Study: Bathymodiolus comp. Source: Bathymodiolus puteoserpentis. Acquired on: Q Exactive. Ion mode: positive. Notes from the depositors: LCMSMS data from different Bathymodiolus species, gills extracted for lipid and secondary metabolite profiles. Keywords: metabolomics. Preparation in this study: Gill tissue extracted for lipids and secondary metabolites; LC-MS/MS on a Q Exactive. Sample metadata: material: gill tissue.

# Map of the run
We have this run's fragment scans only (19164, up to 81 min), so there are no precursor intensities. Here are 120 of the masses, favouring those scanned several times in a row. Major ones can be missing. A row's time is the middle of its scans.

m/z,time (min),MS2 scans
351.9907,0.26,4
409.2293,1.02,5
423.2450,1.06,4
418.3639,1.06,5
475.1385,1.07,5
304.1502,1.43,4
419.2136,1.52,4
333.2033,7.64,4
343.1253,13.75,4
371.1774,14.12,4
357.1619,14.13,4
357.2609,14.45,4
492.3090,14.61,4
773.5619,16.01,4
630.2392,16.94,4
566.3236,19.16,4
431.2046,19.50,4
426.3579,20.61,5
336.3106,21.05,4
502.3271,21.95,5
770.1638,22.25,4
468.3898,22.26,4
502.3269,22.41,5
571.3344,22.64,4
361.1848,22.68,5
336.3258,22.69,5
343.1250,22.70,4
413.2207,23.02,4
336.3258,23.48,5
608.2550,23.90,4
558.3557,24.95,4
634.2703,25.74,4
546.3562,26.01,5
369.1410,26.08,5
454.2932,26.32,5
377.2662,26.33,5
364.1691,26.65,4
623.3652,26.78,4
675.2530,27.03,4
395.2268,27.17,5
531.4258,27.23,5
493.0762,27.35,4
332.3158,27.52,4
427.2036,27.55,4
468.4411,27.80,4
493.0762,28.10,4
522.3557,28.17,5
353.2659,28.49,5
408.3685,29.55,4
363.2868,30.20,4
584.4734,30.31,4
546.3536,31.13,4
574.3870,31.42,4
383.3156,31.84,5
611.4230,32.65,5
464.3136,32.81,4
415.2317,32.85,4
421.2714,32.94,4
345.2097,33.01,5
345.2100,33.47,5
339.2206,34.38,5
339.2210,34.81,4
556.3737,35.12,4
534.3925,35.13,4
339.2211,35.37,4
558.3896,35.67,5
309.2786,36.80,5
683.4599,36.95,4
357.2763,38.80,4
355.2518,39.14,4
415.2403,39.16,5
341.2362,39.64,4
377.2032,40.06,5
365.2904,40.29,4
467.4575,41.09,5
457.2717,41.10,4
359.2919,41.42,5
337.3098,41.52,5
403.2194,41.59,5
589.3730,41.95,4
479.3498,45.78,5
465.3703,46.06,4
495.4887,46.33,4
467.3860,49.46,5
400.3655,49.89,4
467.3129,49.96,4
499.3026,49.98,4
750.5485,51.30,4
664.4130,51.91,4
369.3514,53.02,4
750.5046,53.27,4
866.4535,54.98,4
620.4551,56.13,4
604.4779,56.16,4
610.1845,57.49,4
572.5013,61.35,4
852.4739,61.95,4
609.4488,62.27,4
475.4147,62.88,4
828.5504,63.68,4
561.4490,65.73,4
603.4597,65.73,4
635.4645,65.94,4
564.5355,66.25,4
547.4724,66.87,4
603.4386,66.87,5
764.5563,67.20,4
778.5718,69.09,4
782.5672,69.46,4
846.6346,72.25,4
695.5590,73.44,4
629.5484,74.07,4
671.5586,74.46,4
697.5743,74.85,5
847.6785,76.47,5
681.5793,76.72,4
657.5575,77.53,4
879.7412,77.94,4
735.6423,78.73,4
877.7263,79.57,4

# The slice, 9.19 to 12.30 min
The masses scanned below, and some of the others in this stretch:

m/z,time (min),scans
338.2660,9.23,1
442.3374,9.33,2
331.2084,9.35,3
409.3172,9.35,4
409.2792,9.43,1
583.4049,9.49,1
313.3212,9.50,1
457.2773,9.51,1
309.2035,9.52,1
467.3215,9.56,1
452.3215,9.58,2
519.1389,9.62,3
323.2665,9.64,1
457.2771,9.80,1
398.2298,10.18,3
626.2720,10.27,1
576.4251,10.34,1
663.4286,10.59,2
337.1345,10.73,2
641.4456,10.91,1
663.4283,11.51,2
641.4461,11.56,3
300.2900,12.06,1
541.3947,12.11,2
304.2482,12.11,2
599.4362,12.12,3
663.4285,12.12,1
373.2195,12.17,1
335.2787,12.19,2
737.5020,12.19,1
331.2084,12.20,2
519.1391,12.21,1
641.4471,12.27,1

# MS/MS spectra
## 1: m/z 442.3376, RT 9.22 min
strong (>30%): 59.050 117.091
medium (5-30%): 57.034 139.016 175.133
[M+NH4]+ of C21H44O8, probably PPG (7), CC(O)COC(C)COC(C)COC(C)COC(C)COC(C)COC(C)CO. Estimated probability 0.85.
Structure candidates for C21H44O8 [M+NH4]+, most likely first: PPG (7), CC(O)COC(C)COC(C)COC(C)COC(C)COC(C)COC(C)CO, p=0.85; CC(O)COCC(C)OCC(C)OCC(C)OCC(C)OCC(C)OCC(C)O, p=0.03; not listed, p=0.12
Annotated peaks: 57.034 C3H5O+; 59.050 C3H7O+; 117.091 C6H13O2+; 175.133 C9H19O3+

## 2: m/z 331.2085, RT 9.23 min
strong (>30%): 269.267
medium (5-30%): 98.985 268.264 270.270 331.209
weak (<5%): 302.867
The ion is C15H32NaO6+. Another ion of the same compound would help confirm this. Much of the strong signal is not assigned to this ion.

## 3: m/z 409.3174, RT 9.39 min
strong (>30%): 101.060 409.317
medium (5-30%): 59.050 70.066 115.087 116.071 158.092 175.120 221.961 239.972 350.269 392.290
C22H41N4O3+; most likely C22H40N4O3 as [M+H]+. No structure assigned. Estimated probability 0.89. Likely class: Carboxylic acids and derivatives.
Annotated peaks: 59.050 C3H7O+; 70.066 C4H8N+; 101.060 C5H9O2+; 115.087 C5H11N2O+; 116.071 C5H10NO2+; 158.092 C6H12N3O2+; 175.120 C6H15N4O2+; 409.317 C22H41N4O3+ precursor

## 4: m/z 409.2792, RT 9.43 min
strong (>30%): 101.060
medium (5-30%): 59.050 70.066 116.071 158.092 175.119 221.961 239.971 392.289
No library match. Tentative formulas, best first: C20H41O8+ 0.12. Low-mass fragments fit 158.092 C6H12N3O2+, 116.071 C5H10NO2+, 101.060 C5H9O2+, 70.066 C4H8N+, 59.050 C3H7O+.

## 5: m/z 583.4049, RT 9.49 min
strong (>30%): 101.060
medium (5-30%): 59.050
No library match. No formula scored well. Low-mass fragments fit 101.060 C5H9O2+, 59.050 C3H7O+.

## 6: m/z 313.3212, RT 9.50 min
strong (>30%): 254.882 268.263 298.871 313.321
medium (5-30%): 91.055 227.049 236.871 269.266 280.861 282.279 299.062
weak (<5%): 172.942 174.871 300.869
Best ion formula, uncertain: C19H41N2O+.

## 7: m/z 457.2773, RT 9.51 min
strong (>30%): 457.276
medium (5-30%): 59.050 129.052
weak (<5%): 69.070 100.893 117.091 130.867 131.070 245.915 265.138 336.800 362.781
Best ion formula, uncertain: C22H42NaO8+. Estimated probability 0.66.
Structure candidates for C22H42O8 [M+Na]+, most likely first: C=C(C)C(=O)OCC(C)OCC(C)OCC(C)OCC(C)OCC(C)OCC(C)O, p=0.07; C=C(C)C(=O)OC(C)COC(C)COC(C)COC(C)COC(C)COC(C)CO, p=0.07; Bis[2-(2-butoxyethoxy)ethyl] hexandioate, CCCCOCCOCCOC(=O)CCCCC(=O)OCCOCCOCCCC, p=0.03; not listed, p=0.83
Annotated peaks: 59.050 C3H7O+; 69.070 C5H9+; 117.091 C6H13O2+; 129.052 C4H10NaO3+; 131.070 C6H11O3+; 457.276 C22H42NaO8+ precursor

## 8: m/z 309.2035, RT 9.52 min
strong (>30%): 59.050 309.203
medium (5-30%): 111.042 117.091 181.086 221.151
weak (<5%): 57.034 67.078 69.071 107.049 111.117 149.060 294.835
Tentatively 2,2,4-Trimethyl-1,3-pentadienol diisobutyrate, CC(C)C(=O)OCC(C)(C)C(OC(=O)C(C)C)C(C)C (C16H30O4, [M+Na]+). Estimated probability 0.52.
Structure candidates for C16H30O4 [M+Na]+, most likely first: 2,2,4-Trimethyl-1,3-pentadienol diisobutyrate, CC(C)C(=O)OCC(C)(C)C(OC(=O)C(C)C)C(C)C, p=0.52; not listed, p=0.48
Annotated peaks: 57.034 C3H5O+; 59.050 C3H7O+; 69.071 C5H9+; 107.049 C7H7O+; 111.042 C4H8NaO2+ (C12H22O2 lost); 111.117 C8H15+ (C8H15NaO4 lost); 117.091 C6H13O2+ (C10H17NaO2 lost); 309.203 C16H30NaO4+ precursor

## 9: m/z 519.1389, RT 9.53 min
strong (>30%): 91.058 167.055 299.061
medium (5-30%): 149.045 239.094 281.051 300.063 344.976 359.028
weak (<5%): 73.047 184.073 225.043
Likely siloxane background ion. Estimated probability 0.95.

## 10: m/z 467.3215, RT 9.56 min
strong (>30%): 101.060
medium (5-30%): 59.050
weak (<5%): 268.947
Best ion formula, uncertain: C23H47O9+. Estimated probability 0.52.
Structure candidates for C23H46O9 [M+H]+, most likely first: CC(=O)OC(C)COC(C)COC(C)COC(C)COC(C)COC(C)COC(C)CO (in silico), p=0.11; not listed, p=0.89
Annotated peaks: 59.050 C3H7O+; 101.060 C5H9O2+

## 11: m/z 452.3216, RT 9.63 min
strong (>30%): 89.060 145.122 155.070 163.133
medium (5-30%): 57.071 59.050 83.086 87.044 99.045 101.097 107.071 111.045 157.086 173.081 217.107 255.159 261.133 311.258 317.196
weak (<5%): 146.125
Tentatively Bis[2-(2-butoxyethoxy)ethyl] hexandioate, CCCCOCCOCCOC(=O)CCCCC(=O)OCCOCCOCCCC (C22H42O8, [M+NH4]+). Estimated probability 0.70.
Structure candidates for C22H42O8 [M+NH4]+, most likely first: Bis[2-(2-butoxyethoxy)ethyl] hexandioate, CCCCOCCOCCOC(=O)CCCCC(=O)OCCOCCOCCCC, p=0.70; bis[2-(2-butoxyethoxy)ethyl] 2-propylpropanedioate, CCCCOCCOCCOC(=O)C(CCC)C(=O)OCCOCCOCCCC, p=0.03; not listed, p=0.27
Annotated peaks: 57.071 C4H9+; 59.050 C3H7O+; 83.086 C6H11+; 87.044 C4H7O2+; 89.060 C4H9O2+; 99.045 C5H7O2+; 101.097 C6H13O+; 107.071 C4H11O3+; 111.045 C6H7O2+; 145.122 C8H17O2+; 155.070 C8H11O3+; 157.086 C8H13O3+; 163.133 C8H19O3+; 173.081 C8H13O4+; 217.107 C10H17O5+; 311.258 C19H35O3+

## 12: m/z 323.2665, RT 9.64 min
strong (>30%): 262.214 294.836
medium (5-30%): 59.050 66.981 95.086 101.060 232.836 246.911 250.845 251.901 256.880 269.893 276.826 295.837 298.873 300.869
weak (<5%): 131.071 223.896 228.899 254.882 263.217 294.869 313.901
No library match. No formula scored well. Low-mass fragments fit 101.060 C5H9O2+, 95.086 C7H11+, 59.050 C3H7O+.

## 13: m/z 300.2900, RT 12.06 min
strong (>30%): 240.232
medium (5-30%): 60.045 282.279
C18H38NO2+; most likely C18H37NO2 as [M+H]+. No structure assigned. Estimated probability 0.97.
Annotated peaks: 60.045 C2H6NO+; 240.232 C15H30NO+ (C3H8O lost)

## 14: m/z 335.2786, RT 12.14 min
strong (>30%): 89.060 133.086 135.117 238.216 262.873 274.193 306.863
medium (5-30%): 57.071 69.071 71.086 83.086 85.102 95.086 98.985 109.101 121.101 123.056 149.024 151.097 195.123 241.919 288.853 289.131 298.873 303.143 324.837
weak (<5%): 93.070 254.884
Best ion formula, uncertain: C18H39O5+.

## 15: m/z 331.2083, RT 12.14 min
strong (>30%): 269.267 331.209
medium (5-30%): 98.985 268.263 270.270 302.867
Best ion formula, uncertain: C15H32NaO6+. Another ion of the same compound would help confirm this. Much of the strong signal is not assigned to this ion.

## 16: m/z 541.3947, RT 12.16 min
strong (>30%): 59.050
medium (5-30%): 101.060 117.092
[M+H]+ of C27H56O10, probably PPG (9), CC(O)COC(C)COC(C)COC(C)COC(C)COC(C)COC(C)COC(C)COC(C)CO. Estimated probability 0.71.
Structure candidates for C27H56O10 [M+H]+, most likely first: PPG (9), CC(O)COC(C)COC(C)COC(C)COC(C)COC(C)COC(C)COC(C)COC(C)CO, p=0.71; not listed, p=0.29
Annotated peaks: 59.050 C3H7O+; 101.060 C5H9O2+; 117.092 C6H13O2+

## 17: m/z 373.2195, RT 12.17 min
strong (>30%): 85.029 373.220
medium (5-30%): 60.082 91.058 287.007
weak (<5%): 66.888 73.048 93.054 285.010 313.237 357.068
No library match. No formula scored well. Low-mass fragments fit 93.054 C3H9O3+, 85.029 C4H5O2+, 60.082 C3H10N+.

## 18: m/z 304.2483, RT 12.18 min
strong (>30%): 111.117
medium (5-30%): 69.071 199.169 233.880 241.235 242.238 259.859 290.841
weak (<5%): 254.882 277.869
Tentatively 2,2,4-Trimethyl-1,3-pentadienol diisobutyrate, CC(C)C(=O)OCC(C)(C)C(OC(=O)C(C)C)C(C)C (C16H30O4, [M+NH4]+). Estimated probability 0.69.
Structure candidates for C16H30O4 [M+NH4]+, most likely first: 2,2,4-Trimethyl-1,3-pentadienol diisobutyrate, CC(C)C(=O)OCC(C)(C)C(OC(=O)C(C)C)C(C)C, p=0.69; (3-butanoyloxy-2,2,4-trimethylpentyl) butanoate, CCCC(=O)OCC(C)(C)C(OC(=O)CCC)C(C)C, p=0.05; not listed, p=0.26
Annotated peaks: 69.071 C5H9+; 111.117 C8H15+ (C8H19NO4 lost); 199.169 C12H23O2+ (C4H11NO2 lost)

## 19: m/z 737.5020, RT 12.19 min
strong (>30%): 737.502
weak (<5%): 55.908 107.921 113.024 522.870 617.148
The ion is C36H74NaO13+. Another ion of the same compound would help confirm this.

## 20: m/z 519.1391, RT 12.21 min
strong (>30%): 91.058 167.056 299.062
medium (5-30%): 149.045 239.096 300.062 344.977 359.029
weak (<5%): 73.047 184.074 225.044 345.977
Likely siloxane background ion. Estimated probability 0.95.

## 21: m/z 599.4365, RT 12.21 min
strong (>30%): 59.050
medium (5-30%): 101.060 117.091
[M+H]+ of C30H62O11; a weak lead is CC(O)COC(C)COC(C)COC(C)COC(C)COCC(C)OCC(C)OCC(C)OCC(C)OCC(C)O or something close to it. Estimated probability 0.52.
Annotated peaks: 59.050 C3H7O+; 101.060 C5H9O2+; 117.091 C6H13O2+

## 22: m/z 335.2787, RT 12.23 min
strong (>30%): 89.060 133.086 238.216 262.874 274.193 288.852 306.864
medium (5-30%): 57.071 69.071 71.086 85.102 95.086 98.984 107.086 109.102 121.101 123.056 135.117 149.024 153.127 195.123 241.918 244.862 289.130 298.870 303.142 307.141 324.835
Best ion formula, uncertain: C18H39O5+. Much of the strong signal is not assigned to this ion.

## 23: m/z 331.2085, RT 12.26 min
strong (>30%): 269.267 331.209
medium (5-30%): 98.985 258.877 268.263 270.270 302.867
Best ion formula, uncertain: C15H32NaO6+. Another ion of the same compound would help confirm this. Much of the strong signal is not assigned to this ion.

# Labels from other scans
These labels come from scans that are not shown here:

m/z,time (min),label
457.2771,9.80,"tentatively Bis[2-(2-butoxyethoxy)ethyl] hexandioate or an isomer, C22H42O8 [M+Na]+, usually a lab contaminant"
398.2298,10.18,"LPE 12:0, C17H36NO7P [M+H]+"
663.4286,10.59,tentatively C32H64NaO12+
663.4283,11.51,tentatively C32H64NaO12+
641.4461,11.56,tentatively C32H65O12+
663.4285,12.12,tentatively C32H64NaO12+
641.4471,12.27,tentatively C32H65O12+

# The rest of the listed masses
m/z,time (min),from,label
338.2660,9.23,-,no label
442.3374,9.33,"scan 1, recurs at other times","likely PPG (7), C21H44O8 [M+NH4]+, usually a lab contaminant (perhaps background, or a peak's tail)"
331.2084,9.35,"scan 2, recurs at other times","probably C15H32NaO6+ (the spectrum may be mixed) (perhaps background, or a peak's tail)"
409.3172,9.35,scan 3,probably C22H40N4O3 [M+H]+
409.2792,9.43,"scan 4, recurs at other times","no label (perhaps background, or a peak's tail)"
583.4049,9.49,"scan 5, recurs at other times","no label (perhaps background, or a peak's tail)"
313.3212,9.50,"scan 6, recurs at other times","tentatively C19H41N2O+ (perhaps background, or a peak's tail)"
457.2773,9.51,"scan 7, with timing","probably [M+Na]+ of the molecule that gives 452.3215 (tentatively Bis[2-(2-butoxyethoxy)ethyl] hexandioate), usually a lab contaminant"
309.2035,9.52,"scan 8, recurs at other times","tentatively 2,2,4-Trimethyl-1,3-pentadienol diisobutyrate, C16H30O4 [M+Na]+, usually a lab contaminant (perhaps background, or a peak's tail)"
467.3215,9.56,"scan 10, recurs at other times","tentatively C23H47O9+ (perhaps background, or a peak's tail)"
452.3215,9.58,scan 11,"tentatively Bis[2-(2-butoxyethoxy)ethyl] hexandioate, C22H42O8 [M+NH4]+, usually a lab contaminant"
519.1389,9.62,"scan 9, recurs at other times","probably a siloxane background ion (perhaps background, or a peak's tail)"
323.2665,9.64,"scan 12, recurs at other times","no label (perhaps background, or a peak's tail)"
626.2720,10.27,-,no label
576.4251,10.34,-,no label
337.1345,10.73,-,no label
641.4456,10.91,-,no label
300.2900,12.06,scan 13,probably C18H37NO2 [M+H]+
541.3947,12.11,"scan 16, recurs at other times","likely PPG (9), C27H56O10 [M+H]+, usually a lab contaminant (perhaps background, or a peak's tail)"
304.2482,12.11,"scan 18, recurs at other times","tentatively 2,2,4-Trimethyl-1,3-pentadienol diisobutyrate, C16H30O4 [M+NH4]+, usually a lab contaminant (perhaps background, or a peak's tail)"
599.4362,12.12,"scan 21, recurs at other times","tentatively CC(O)COC(C)COC(C)COC(C)COC(C)COCC(C)OCC(C)OCC(C)OCC(C)OCC(C)O or an isomer, C30H62O11 [M+H]+, usually a lab contaminant (perhaps background, or a peak's tail)"
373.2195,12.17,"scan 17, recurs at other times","no label (perhaps background, or a peak's tail)"
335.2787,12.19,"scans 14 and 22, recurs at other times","tentatively C18H39O5+ (perhaps background, or a peak's tail)"
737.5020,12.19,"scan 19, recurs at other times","probably C36H74NaO13+ (perhaps background, or a peak's tail)"
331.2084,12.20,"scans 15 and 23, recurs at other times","tentatively C15H32NaO6+ (the spectrum may be mixed) (perhaps background, or a peak's tail)"
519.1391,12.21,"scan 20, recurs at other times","probably a siloxane background ion (perhaps background, or a peak's tail)"

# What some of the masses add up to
- At 9.58 min, 2 masses probably come from one molecule, tentatively Bis[2-(2-butoxyethoxy)ethyl] hexandioate (C22H42O8), usually a lab contaminant: 452.3215 [M+NH4]+ and 457.2773 [M+Na]+.